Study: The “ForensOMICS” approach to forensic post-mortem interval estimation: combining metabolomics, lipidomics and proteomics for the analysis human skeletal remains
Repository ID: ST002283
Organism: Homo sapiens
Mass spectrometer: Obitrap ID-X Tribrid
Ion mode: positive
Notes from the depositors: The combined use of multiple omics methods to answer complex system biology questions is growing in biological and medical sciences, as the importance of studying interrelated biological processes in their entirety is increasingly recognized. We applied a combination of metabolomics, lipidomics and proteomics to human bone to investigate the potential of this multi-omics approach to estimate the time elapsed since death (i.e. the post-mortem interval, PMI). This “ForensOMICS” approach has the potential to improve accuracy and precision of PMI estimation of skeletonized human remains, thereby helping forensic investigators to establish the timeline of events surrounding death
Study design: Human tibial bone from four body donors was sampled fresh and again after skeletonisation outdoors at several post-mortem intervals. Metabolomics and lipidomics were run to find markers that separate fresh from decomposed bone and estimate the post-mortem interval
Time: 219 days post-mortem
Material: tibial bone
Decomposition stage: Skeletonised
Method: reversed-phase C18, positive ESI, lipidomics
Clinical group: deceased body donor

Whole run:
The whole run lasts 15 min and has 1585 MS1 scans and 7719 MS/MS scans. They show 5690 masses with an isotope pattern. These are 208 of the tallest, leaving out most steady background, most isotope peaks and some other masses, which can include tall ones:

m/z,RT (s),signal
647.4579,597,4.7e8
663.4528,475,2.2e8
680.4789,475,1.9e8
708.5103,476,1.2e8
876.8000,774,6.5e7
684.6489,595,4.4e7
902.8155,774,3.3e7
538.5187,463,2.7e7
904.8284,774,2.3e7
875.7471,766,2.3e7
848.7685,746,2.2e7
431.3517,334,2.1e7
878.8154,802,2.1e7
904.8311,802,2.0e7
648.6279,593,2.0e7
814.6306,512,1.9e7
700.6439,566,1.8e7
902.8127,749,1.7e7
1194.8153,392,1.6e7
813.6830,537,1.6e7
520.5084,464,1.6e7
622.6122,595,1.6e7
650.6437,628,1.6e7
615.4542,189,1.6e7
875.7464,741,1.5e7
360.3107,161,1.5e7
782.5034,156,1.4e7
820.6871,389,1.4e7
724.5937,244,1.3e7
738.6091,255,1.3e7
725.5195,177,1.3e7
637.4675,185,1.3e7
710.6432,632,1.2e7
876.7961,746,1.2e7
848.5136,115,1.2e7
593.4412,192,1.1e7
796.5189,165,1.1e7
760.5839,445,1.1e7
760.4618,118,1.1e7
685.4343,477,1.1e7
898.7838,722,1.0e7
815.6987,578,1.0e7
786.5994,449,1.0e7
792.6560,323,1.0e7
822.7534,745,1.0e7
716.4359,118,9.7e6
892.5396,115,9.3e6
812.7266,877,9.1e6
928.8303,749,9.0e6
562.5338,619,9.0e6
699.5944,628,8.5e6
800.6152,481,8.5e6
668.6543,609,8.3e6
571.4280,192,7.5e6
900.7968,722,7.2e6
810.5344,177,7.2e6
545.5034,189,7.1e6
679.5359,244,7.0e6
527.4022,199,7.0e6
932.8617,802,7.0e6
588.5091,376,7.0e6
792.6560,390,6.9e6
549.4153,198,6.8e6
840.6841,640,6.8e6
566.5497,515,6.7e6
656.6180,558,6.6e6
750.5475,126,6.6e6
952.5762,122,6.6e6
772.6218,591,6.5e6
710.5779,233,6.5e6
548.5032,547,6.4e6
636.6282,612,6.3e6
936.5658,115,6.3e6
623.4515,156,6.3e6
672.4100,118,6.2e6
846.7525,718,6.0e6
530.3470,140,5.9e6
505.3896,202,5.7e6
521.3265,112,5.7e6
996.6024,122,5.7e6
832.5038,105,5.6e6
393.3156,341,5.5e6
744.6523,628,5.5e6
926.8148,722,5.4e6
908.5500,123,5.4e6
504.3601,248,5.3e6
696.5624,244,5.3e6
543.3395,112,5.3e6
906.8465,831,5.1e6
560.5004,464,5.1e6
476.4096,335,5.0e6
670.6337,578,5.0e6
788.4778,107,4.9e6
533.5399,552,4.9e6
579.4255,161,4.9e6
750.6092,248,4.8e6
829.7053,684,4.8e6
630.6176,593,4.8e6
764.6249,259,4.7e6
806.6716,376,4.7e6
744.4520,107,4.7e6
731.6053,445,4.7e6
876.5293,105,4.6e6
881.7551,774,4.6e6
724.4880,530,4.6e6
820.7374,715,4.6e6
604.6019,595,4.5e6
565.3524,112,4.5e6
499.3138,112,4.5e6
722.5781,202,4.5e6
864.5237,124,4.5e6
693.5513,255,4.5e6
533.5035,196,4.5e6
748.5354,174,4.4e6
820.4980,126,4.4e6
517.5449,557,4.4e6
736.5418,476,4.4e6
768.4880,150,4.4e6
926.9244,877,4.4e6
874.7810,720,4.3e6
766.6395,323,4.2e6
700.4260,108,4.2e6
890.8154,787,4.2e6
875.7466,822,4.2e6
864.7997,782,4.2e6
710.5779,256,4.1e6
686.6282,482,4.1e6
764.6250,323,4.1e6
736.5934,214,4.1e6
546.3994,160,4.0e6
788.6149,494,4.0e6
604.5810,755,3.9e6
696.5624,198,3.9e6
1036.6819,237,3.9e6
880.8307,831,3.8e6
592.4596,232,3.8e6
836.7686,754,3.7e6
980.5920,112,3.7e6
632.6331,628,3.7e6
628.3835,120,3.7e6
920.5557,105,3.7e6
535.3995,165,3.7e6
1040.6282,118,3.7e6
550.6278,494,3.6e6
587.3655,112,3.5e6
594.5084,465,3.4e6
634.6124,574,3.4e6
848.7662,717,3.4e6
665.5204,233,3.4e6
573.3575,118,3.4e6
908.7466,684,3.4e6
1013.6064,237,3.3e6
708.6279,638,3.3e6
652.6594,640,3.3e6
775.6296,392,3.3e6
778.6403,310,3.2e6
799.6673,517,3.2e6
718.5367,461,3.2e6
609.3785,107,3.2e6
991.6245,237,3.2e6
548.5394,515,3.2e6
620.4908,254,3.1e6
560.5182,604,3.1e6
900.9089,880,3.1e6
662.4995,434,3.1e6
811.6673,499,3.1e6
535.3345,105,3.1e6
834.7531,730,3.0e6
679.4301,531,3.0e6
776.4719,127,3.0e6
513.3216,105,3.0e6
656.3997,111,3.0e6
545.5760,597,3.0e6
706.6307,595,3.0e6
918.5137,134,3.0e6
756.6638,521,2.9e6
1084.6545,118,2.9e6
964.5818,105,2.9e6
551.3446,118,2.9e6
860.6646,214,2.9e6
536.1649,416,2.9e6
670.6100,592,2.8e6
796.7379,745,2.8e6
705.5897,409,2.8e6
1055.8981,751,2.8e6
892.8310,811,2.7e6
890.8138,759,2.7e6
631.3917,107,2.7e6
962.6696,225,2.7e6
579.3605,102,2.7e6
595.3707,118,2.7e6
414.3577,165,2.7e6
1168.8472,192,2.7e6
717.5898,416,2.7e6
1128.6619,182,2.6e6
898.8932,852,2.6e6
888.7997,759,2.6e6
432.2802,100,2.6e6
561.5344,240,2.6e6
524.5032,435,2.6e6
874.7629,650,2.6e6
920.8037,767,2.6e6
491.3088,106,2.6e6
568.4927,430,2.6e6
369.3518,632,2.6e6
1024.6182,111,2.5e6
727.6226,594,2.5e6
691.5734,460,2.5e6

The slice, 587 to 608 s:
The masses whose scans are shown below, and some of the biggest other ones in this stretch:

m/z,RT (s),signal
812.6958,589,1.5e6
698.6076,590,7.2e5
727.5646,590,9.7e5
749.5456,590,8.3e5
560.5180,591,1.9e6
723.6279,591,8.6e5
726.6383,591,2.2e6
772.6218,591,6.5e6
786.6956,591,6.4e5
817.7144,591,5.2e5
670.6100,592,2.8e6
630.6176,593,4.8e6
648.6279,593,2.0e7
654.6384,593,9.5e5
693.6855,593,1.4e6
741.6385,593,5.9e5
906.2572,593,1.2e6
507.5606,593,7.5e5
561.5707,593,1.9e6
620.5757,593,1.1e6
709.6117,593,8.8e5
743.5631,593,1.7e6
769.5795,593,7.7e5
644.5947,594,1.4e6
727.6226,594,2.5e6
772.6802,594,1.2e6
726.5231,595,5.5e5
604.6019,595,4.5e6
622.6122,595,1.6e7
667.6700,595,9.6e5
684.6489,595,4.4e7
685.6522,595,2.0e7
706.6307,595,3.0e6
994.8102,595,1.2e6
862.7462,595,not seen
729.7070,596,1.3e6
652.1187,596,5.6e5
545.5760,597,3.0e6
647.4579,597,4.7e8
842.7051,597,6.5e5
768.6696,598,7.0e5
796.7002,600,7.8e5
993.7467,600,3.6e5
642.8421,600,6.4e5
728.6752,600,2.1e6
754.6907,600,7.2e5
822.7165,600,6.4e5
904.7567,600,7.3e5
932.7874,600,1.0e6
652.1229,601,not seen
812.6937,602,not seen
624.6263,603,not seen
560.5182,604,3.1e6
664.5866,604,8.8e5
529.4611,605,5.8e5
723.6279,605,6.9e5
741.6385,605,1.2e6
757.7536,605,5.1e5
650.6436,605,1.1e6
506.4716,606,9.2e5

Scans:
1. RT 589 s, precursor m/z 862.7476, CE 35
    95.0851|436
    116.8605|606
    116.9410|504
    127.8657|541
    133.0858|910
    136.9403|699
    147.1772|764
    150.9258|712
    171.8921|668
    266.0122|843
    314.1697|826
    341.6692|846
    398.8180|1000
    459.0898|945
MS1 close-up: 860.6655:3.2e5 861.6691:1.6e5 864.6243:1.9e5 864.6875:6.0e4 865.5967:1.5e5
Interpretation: The ion is C53H100NO7+. This scan alone may not settle the call. Much of the strong signal is not assigned to this ion.

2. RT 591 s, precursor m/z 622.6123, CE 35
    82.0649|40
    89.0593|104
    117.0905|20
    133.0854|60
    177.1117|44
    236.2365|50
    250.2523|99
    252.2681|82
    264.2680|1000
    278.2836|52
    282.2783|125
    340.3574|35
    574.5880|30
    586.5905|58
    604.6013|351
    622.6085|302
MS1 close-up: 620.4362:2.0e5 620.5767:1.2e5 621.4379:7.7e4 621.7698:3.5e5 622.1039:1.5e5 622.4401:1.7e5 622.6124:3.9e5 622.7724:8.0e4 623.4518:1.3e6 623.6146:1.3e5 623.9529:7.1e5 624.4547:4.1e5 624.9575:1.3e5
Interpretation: C40H79NO3, [M+H]+: Cer 18:1;O2/22:0 or an isomer (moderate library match). Double-bond positions are not determined.
Assigned peaks:
- 252.2681 = C17H34N+
- 264.2680 = C18H34N+
- 282.2783 = C18H36NO+
- 340.3574 = C22H46NO+
- 586.5905 = C40H76NO+ (loss of 2 H2O)
- 604.6013 = C40H78NO2+ (loss of H2O)
- 622.6085 = C40H80NO3+ (precursor)

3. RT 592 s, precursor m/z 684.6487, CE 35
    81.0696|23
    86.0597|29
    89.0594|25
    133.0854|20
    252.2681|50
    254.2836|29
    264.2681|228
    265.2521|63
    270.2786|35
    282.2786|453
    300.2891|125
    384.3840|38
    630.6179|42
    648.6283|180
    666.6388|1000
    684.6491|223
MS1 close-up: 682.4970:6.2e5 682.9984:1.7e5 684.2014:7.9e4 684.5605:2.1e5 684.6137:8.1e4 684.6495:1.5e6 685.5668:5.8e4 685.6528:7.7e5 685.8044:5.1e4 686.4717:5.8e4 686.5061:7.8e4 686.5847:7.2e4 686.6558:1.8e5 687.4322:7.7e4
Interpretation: The ion is C42H86NO5+. Confidence 1.00.
Assigned peaks:
- 252.2681 = C17H34N+
- 264.2681 = C18H34N+
- 265.2521 = C18H33O+
- 282.2786 = C18H36NO+
- 300.2891 = C18H38NO2+
- 630.6179 = C42H80NO2+ (loss of 3 H2O)
- 648.6283 = C42H82NO3+ (loss of 2 H2O)
- 666.6388 = C42H84NO4+ (loss of H2O)
- 684.6491 = C42H86NO5+ (precursor)

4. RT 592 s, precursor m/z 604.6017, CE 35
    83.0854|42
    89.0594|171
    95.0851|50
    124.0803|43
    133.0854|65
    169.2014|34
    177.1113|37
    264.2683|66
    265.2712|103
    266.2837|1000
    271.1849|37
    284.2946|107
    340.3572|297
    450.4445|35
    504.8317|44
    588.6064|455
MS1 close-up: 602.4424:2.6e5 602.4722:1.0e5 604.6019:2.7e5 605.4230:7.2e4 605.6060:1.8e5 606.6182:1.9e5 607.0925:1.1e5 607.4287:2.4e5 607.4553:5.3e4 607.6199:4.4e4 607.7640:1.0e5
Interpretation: Comes out with scan 2, and together they fit one molecule, C40H79NO3, as [M+H]+ there and [M+H-H2O]+ here. That would make the ion C40H78NO2+.
Assigned peaks:
- 83.0854 = C6H11+
- 95.0851 = C7H11+
- 264.2683 = C18H34N+
- 266.2837 = C18H36N+
- 284.2946 = C18H38NO+
- 340.3572 = C22H46NO+

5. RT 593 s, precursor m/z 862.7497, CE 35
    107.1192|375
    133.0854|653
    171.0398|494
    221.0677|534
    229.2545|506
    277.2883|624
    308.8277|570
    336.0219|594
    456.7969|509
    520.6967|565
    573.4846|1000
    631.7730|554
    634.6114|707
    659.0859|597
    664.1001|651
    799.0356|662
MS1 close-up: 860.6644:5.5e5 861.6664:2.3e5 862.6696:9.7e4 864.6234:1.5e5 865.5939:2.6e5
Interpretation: The ion is C53H100NO7+. This scan alone may not settle the call.

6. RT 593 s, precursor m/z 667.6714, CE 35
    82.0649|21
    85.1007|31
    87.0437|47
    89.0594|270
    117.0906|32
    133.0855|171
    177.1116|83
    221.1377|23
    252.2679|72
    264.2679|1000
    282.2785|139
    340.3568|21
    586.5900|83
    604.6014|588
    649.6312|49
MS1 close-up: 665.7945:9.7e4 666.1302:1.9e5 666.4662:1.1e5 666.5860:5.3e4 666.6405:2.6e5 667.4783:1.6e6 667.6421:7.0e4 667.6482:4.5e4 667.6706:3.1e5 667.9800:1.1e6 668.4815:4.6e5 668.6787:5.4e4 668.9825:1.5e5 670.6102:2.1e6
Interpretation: Tentatively the lipid Cer 42:1;O2 (C42H83NO3, [M+NH4]+). Confidence 0.90. The spectrum may be mixed.
Assigned peaks:
- 87.0437 = C4H7O2+
- 252.2679 = C17H34N+
- 264.2679 = C18H34N+
- 282.2785 = C18H36NO+
- 586.5900 = C40H76NO+
- 604.6014 = C40H78NO2+

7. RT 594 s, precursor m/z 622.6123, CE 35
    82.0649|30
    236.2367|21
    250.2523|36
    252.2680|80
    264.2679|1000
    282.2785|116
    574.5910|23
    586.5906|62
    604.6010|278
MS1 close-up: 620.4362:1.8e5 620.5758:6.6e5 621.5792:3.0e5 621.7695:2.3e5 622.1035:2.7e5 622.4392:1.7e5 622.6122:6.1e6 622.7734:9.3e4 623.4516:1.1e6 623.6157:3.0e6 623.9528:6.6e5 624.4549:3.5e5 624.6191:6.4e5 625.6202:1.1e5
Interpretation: Lipid: Cer 18:1;O2/22:0 (C40H79NO3, [M+H]+).
Assigned peaks:
- 252.2680 = C17H34N+
- 264.2679 = C18H34N+
- 282.2785 = C18H36NO+
- 586.5906 = C40H76NO+ (loss of 2 H2O)
- 604.6010 = C40H78NO2+ (loss of H2O)

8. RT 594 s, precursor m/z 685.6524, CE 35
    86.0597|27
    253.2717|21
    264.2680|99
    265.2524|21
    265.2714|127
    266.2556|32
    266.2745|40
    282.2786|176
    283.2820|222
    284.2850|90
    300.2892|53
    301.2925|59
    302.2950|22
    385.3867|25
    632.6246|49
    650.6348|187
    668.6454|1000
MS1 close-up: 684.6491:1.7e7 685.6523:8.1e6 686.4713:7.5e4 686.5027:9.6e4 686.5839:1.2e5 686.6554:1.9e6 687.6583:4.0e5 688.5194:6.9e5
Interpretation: The ion is C42H86NO5+. What was isolated is the M+1 isotope of that ion.

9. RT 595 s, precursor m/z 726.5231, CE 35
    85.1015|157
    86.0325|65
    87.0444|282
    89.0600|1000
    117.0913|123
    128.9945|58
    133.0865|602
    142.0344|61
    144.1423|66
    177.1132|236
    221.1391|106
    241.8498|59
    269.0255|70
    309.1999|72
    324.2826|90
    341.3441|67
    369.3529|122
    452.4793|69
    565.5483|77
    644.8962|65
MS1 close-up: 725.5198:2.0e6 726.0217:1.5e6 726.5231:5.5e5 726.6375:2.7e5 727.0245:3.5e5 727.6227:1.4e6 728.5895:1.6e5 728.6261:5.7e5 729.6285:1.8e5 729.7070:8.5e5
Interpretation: Low-mass fragments fit 87.0444 C4H7O2+, 85.1015 C6H13+. The spectrum may be mixed.

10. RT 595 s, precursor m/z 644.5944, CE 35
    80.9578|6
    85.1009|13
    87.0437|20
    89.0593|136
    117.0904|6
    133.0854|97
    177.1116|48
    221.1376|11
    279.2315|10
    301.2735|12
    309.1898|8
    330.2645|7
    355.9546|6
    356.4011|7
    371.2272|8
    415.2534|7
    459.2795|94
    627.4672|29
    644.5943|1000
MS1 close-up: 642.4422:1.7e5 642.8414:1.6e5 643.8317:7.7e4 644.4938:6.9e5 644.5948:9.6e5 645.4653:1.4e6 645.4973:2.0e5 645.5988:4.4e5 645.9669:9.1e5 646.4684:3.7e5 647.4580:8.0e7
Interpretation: Comes out with scan 7, and the two masses fit one molecule, C40H79NO3, as [M+H]+ there and [M+Na]+ here. Likely the lipid Cer 40:1;O2 (C40H79NO3, [M+Na]+). This ion alone may not settle the call. Confidence 0.89.
Assigned peaks:
- 85.1009 = C6H13+
- 87.0437 = C4H7O2+
- 117.0904 = C6H13O2+
- 279.2315 = C18H31O2+
- 301.2735 = C18H37O3+
- 644.5943 = C40H79NNaO3+ (precursor)

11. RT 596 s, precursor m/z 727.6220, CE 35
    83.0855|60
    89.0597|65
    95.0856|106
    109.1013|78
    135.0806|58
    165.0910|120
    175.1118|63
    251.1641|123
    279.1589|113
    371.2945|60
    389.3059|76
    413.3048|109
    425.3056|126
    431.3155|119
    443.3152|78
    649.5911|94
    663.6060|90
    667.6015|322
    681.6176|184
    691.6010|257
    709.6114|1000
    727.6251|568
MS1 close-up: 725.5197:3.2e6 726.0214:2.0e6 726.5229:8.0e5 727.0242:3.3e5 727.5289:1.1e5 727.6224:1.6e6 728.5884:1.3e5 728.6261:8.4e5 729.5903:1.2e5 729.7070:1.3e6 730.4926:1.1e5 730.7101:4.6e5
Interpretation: Precursor ion composition C47H83O5+; no structure assigned.
Assigned peaks:
- 83.0855 = C6H11+
- 95.0856 = C7H11+
- 109.1013 = C8H13+
- 135.0806 = C9H11O+
- 165.0910 = C10H13O2+
- 175.1118 = C12H15O+
- 251.1641 = C15H23O3+
- 279.1589 = C16H23O4+
- 371.2945 = C25H39O2+
- 413.3048 = C27H41O3+
- 431.3155 = C27H43O4+
- 443.3152 = C28H43O4+
- 649.5911 = C45H77O2+ (loss of C2H6O3)
- 663.6060 = C46H79O2+ (loss of CH2O2 + H2O)
- 667.6015 = C45H79O3+ (loss of C2H4O2)
- 681.6176 = C46H81O3+ (loss of CH2O2)
- 691.6010 = C47H79O3+ (loss of 2 H2O)
- 709.6114 = C47H81O4+ (loss of H2O)
- 727.6251 = C47H83O5+ (precursor)

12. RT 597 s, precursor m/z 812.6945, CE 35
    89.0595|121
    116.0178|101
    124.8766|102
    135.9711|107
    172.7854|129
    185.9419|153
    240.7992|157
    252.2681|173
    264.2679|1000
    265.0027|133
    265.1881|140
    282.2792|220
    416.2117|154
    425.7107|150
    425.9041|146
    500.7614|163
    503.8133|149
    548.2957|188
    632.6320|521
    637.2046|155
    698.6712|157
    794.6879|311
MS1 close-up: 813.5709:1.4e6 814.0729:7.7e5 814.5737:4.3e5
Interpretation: Fragments are those of a hexosylceramide. Mass fits HexCer 18:1;O2/24:0, C48H93NO8, as [M+H]+.
Assigned peaks:
- 252.2681 = C17H34N+
- 264.2679 = C18H34N+
- 282.2792 = C18H36NO+
- 632.6320 = C42H82NO2+

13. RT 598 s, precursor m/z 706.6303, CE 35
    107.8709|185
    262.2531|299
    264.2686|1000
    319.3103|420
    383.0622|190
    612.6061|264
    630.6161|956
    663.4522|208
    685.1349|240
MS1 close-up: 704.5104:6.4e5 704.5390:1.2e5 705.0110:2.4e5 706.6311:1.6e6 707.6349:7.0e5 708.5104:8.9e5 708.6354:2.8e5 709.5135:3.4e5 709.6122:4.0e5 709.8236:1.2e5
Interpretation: Tentatively the lipid Cer 42:0;O4 (C42H85NO5, [M+Na]+). This ion alone may not settle the call. Confidence 0.53.
Assigned peaks:
- 264.2686 = C18H34N+
- 612.6061 = C42H78NO+

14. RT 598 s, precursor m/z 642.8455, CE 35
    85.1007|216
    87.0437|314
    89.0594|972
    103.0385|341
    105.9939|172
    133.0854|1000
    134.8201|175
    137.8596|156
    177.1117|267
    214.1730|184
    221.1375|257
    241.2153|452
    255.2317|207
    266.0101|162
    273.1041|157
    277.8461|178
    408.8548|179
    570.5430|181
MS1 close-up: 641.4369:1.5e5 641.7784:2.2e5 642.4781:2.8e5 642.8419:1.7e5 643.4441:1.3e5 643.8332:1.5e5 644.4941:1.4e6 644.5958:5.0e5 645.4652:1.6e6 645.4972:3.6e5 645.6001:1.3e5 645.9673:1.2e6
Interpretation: Low-mass fragments fit 103.0385 C4H7O3+, 89.0594 C4H9O2+, 87.0437 C4H7O2+, 85.1007 C6H13+. The spectrum may be mixed.

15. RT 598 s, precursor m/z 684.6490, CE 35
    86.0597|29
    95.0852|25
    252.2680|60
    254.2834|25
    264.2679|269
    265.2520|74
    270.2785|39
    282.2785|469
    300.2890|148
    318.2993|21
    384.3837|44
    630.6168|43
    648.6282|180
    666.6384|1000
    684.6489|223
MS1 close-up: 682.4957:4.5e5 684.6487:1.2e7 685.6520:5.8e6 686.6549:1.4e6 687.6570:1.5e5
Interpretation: Comes out with scan 13, and the two masses fit one molecule, C42H85NO5, as [M+Na]+ there and [M+H]+ here. The ion is then C42H86NO5+.
Assigned peaks:
- 252.2680 = C17H34N+
- 264.2679 = C18H34N+
- 265.2520 = C18H33O+
- 282.2785 = C18H36NO+
- 300.2890 = C18H38NO2+
- 384.3837 = C24H50NO2+
- 630.6168 = C42H80NO2+ (loss of 3 H2O)
- 648.6282 = C42H82NO3+ (loss of 2 H2O)
- 666.6384 = C42H84NO4+ (loss of H2O)
- 684.6489 = C42H86NO5+ (precursor)

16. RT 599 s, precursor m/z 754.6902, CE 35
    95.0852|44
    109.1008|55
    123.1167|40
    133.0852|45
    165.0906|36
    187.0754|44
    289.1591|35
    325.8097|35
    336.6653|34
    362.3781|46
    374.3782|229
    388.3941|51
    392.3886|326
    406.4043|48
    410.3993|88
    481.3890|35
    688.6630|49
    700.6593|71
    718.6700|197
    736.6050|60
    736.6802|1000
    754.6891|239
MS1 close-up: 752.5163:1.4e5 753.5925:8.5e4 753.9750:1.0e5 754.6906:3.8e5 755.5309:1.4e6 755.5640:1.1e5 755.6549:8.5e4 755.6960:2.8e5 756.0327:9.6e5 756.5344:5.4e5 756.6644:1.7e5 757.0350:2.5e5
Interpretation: Tentatively the lipid Cer 46:1;O5 (C46H91NO6, [M+H]+). Confidence 0.88.
Assigned peaks:
- 95.0852 = C7H11+
- 109.1008 = C8H13+
- 123.1167 = C9H15+
- 187.0754 = C12H11O2+
- 362.3781 = C25H48N+
- 374.3782 = C26H48N+
- 392.3886 = C26H50NO+
- 406.4043 = C27H52NO+
- 410.3993 = C26H52NO2+
- 700.6593 = C46H86NO3+ (loss of 3 H2O)
- 718.6700 = C46H88NO4+ (loss of 2 H2O)
- 736.6802 = C46H90NO5+ (loss of H2O)
- 754.6891 = C46H92NO6+ (precursor)

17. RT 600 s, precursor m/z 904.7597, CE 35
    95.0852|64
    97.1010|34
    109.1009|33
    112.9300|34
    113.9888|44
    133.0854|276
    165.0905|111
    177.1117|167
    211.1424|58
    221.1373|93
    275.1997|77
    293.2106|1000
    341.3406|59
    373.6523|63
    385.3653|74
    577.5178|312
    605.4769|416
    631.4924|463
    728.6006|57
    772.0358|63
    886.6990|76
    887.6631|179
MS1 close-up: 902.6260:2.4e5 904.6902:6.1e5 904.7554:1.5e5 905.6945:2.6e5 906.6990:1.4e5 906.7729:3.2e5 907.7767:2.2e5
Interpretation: Best ion formula, uncertain: C55H102NO8+.
Assigned peaks:
- 95.0852 = C7H11+
- 165.0905 = C10H13O2+
- 275.1997 = C18H27O2+
- 293.2106 = C18H29O3+
- 341.3406 = C22H45O2+
- 385.3653 = C24H49O3+
- 577.5178 = C37H69O4+
- 605.4769 = C37H65O6+
- 631.4924 = C39H67O6+
- 728.6006 = C42H82NO8+

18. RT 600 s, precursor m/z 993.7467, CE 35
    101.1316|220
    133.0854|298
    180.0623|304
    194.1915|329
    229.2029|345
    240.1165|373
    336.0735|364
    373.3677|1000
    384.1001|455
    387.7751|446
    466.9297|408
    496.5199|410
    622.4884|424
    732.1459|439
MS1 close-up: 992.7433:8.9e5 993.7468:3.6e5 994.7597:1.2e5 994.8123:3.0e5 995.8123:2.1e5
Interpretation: Low-mass fragments fit 101.1316 C7H17+.

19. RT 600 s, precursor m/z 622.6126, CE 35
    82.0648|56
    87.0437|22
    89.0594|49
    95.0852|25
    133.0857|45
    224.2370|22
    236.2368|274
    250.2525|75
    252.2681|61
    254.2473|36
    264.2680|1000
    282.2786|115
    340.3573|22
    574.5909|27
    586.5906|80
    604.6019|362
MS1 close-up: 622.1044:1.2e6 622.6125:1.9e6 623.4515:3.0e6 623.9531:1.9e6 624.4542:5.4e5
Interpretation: Cer 18:1;O2/22:0, C40H79NO3, [M+H]+; ceramide by its class-specific fragments.
Assigned peaks:
- 82.0648 = C5H8N+
- 236.2368 = C16H30N+
- 250.2525 = C17H32N+
- 252.2681 = C17H34N+
- 264.2680 = C18H34N+
- 282.2786 = C18H36NO+
- 586.5906 = C40H76NO+ (loss of 2 H2O)
- 604.6019 = C40H78NO2+ (loss of H2O)

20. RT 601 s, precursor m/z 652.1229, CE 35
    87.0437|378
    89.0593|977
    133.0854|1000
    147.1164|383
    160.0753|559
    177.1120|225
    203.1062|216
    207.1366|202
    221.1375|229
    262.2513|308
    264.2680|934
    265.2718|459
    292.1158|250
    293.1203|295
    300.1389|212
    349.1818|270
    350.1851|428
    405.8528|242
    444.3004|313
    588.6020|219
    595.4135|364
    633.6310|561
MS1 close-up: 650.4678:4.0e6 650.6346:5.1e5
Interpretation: Low-mass fragments fit 147.1164 C11H15+, 89.0593 C4H9O2+, 87.0437 C4H7O2+.

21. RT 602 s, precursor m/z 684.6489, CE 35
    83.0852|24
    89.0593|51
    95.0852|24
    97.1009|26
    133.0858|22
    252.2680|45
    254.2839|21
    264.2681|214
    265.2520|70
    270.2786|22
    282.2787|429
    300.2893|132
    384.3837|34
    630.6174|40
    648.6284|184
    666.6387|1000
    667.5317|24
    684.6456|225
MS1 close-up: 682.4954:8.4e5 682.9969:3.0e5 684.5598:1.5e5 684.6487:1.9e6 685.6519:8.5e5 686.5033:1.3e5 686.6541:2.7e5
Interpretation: Elutes with scan 13, and the two masses fit one molecule, C42H85NO5, as [M+Na]+ there and [M+H]+ here. The ion is then C42H86NO5+.
Assigned peaks:
- 252.2680 = C17H34N+
- 264.2681 = C18H34N+
- 265.2520 = C18H33O+
- 282.2787 = C18H36NO+
- 300.2893 = C18H38NO2+
- 648.6284 = C42H82NO3+ (loss of 2 H2O)
- 666.6387 = C42H84NO4+ (loss of H2O)
- 684.6456 = C42H86NO5+ (precursor)

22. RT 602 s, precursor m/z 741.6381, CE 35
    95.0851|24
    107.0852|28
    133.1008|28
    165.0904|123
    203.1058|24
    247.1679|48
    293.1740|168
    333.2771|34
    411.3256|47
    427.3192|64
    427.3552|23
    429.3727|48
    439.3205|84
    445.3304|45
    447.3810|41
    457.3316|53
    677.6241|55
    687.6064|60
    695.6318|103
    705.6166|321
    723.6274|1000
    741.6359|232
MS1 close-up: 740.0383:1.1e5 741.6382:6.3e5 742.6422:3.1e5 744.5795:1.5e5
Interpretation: Best ion formula, uncertain: C48H85O5+. Confidence 0.58.
Assigned peaks:
- 165.0904 = C10H13O2+
- 247.1679 = C16H23O2+
- 293.1740 = C17H25O4+
- 411.3256 = C28H43O2+
- 427.3192 = C28H43O3+
- 429.3727 = C29H49O2+
- 445.3304 = C28H45O4+
- 447.3810 = C29H51O3+
- 687.6064 = C48H79O2+ (loss of 3 H2O)
- 695.6318 = C47H83O3+ (loss of CH2O2)
- 705.6166 = C48H81O3+ (loss of 2 H2O)
- 723.6274 = C48H83O4+ (loss of H2O)
- 741.6359 = C48H85O5+ (precursor)

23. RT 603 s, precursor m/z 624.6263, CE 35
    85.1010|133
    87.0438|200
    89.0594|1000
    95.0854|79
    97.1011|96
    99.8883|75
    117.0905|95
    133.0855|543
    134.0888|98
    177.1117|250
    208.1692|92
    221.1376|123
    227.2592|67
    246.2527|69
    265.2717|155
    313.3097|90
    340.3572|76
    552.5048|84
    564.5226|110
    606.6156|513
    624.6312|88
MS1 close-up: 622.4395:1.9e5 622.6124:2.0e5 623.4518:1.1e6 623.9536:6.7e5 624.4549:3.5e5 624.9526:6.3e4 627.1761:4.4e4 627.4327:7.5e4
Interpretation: C40H82NO3+; most likely C40H81NO3 as [M+H]+. No structure assigned. Confidence 0.94.
Assigned peaks:
- 85.1010 = C6H13+
- 87.0438 = C4H7O2+
- 95.0854 = C7H11+
- 97.1011 = C7H13+
- 117.0905 = C6H13O2+
- 208.1692 = C13H22NO+
- 313.3097 = C20H41O2+
- 340.3572 = C22H46NO+
- 606.6156 = C40H80NO2+ (loss of H2O)
- 624.6312 = C40H82NO3+ (precursor)

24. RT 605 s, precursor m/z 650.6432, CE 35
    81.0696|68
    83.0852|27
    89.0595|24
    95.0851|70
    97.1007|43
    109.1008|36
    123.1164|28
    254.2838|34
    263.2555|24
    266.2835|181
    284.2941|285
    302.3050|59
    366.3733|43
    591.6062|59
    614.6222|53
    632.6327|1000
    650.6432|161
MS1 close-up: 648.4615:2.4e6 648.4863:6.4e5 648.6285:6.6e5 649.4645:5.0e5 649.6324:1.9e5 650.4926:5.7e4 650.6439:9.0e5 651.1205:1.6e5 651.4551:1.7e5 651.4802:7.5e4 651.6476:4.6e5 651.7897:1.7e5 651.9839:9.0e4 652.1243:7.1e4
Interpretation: The ion is C42H84NO3+. Confidence 1.00.
Assigned peaks:
- 81.0696 = C6H9+
- 95.0851 = C7H11+
- 97.1007 = C7H13+
- 266.2835 = C18H36N+
- 284.2941 = C18H38NO+
- 302.3050 = C18H40NO2+
- 366.3733 = C24H48NO+
- 591.6062 = C40H79O2+ (loss of C2H5NO)
- 614.6222 = C42H80NO+ (loss of 2 H2O)
- 632.6327 = C42H82NO2+ (loss of H2O)
- 650.6432 = C42H84NO3+ (precursor)

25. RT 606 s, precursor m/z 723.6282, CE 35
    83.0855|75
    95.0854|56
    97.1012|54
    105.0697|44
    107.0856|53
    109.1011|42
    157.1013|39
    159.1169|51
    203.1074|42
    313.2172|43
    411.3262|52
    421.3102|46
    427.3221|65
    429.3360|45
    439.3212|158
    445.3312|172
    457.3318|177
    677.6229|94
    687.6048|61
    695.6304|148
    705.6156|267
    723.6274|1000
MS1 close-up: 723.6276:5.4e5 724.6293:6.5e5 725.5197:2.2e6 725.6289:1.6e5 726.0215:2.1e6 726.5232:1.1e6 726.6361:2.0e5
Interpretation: Appears at about the same time as scan 22, which has this ion among its fragments, so it may be a piece formed before the scan. From this scan alone: Losses from the precursor: H2O to 705.6156, 2 H2O to 687.6048, CH2O2 to 677.6229. Low-mass fragments fit 159.1169 C12H15+, 109.1011 C8H13+, 107.0856 C8H11+, 105.0697 C8H9+, 97.1012 C7H13+, 95.0854 C7H11+, 83.0855 C6H11+.

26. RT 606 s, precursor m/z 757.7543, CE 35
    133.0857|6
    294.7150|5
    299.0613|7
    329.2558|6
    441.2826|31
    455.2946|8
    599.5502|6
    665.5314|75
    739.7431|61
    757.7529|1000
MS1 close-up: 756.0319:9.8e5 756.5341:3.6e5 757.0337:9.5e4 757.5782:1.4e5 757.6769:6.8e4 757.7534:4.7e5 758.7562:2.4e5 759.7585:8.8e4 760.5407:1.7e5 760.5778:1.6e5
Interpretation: Losses from the precursor: H2O to 739.7431.

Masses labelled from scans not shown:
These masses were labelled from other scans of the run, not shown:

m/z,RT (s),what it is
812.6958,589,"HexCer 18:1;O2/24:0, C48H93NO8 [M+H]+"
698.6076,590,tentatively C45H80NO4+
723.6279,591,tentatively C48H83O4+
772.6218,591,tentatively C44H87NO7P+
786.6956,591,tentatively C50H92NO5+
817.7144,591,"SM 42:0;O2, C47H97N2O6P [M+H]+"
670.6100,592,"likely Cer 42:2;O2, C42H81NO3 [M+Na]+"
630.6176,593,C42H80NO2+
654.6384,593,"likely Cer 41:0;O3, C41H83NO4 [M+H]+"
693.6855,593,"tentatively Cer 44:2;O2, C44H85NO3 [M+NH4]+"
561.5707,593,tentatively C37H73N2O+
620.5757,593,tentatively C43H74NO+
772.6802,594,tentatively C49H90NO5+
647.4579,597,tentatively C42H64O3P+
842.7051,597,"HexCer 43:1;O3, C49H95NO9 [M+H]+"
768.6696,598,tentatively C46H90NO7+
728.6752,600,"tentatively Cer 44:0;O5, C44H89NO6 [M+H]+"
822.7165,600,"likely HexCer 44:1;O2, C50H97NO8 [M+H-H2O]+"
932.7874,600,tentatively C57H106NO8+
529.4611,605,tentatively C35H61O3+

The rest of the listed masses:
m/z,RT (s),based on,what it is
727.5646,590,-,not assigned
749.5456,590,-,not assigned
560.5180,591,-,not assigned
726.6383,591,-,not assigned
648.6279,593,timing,probably [M+H]+ of the molecule that gives 670.6100 (likely Cer 42:2;O2)
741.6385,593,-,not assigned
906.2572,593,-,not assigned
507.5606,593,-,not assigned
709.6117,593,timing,probably an in-source fragment of the molecule that gives 727.6226 (C47H83O5+)
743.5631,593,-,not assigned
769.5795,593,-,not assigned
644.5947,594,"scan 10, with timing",probably [M+Na]+ of the molecule that gives 622.6122 (Cer 18:1;O2/22:0)
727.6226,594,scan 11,C47H83O5+
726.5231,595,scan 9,not assigned
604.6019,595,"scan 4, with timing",probably [M+H-H2O]+ of the molecule that gives 622.6122 (Cer 18:1;O2/22:0)
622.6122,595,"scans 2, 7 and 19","Cer 18:1;O2/22:0, C40H79NO3 [M+H]+"
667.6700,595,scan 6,"tentatively Cer 42:1;O2, C42H83NO3 [M+NH4]+ (the spectrum may be mixed)"
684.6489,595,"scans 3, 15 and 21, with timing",probably [M+H]+ of the molecule that gives 706.6307 (tentatively Cer 42:0;O4)
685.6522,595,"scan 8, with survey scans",probably an isotope peak of 684.6489
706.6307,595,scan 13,"tentatively Cer 42:0;O4, C42H85NO5 [M+Na]+"
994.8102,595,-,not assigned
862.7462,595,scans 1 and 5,"probably C53H100NO7+ (the spectrum may be mixed) (not in the survey scan, so doubtful)"
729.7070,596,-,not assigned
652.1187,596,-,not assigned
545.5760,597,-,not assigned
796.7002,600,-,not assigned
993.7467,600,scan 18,not assigned
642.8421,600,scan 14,not assigned
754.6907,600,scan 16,"tentatively Cer 46:1;O5, C46H91NO6 [M+H]+"
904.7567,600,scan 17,tentatively C55H102NO8+
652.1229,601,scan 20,not assigned
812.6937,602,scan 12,"HexCer 18:1;O2/24:0, C48H93NO8 [M+H]+ (not in the survey scan, so doubtful)"
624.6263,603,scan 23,"probably C40H81NO3 [M+H]+ (not in the survey scan, so doubtful)"
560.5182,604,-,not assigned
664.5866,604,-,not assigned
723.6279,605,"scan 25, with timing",probably an in-source fragment of the molecule that gives 741.6385 (tentatively C48H85O5+)
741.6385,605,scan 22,tentatively C48H85O5+
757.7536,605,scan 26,not assigned
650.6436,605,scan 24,C42H84NO3+
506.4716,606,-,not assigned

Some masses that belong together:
- At 592 s, 2 masses probably come from one molecule, likely Cer 42:2;O2 (C42H81NO3): 670.6100 [M+Na]+ and 648.6279 [M+H]+.
- At 595 s, 3 masses probably come from one molecule, Cer 18:1;O2/22:0 (C40H79NO3): 622.6122 [M+H]+, 644.5947 [M+Na]+ and 604.6019 [M+H-H2O]+.
- At 595 s, 2 masses probably come from one molecule, tentatively Cer 42:0;O4 (C42H85NO5): 706.6307 [M+Na]+ and 684.6489 [M+H]+.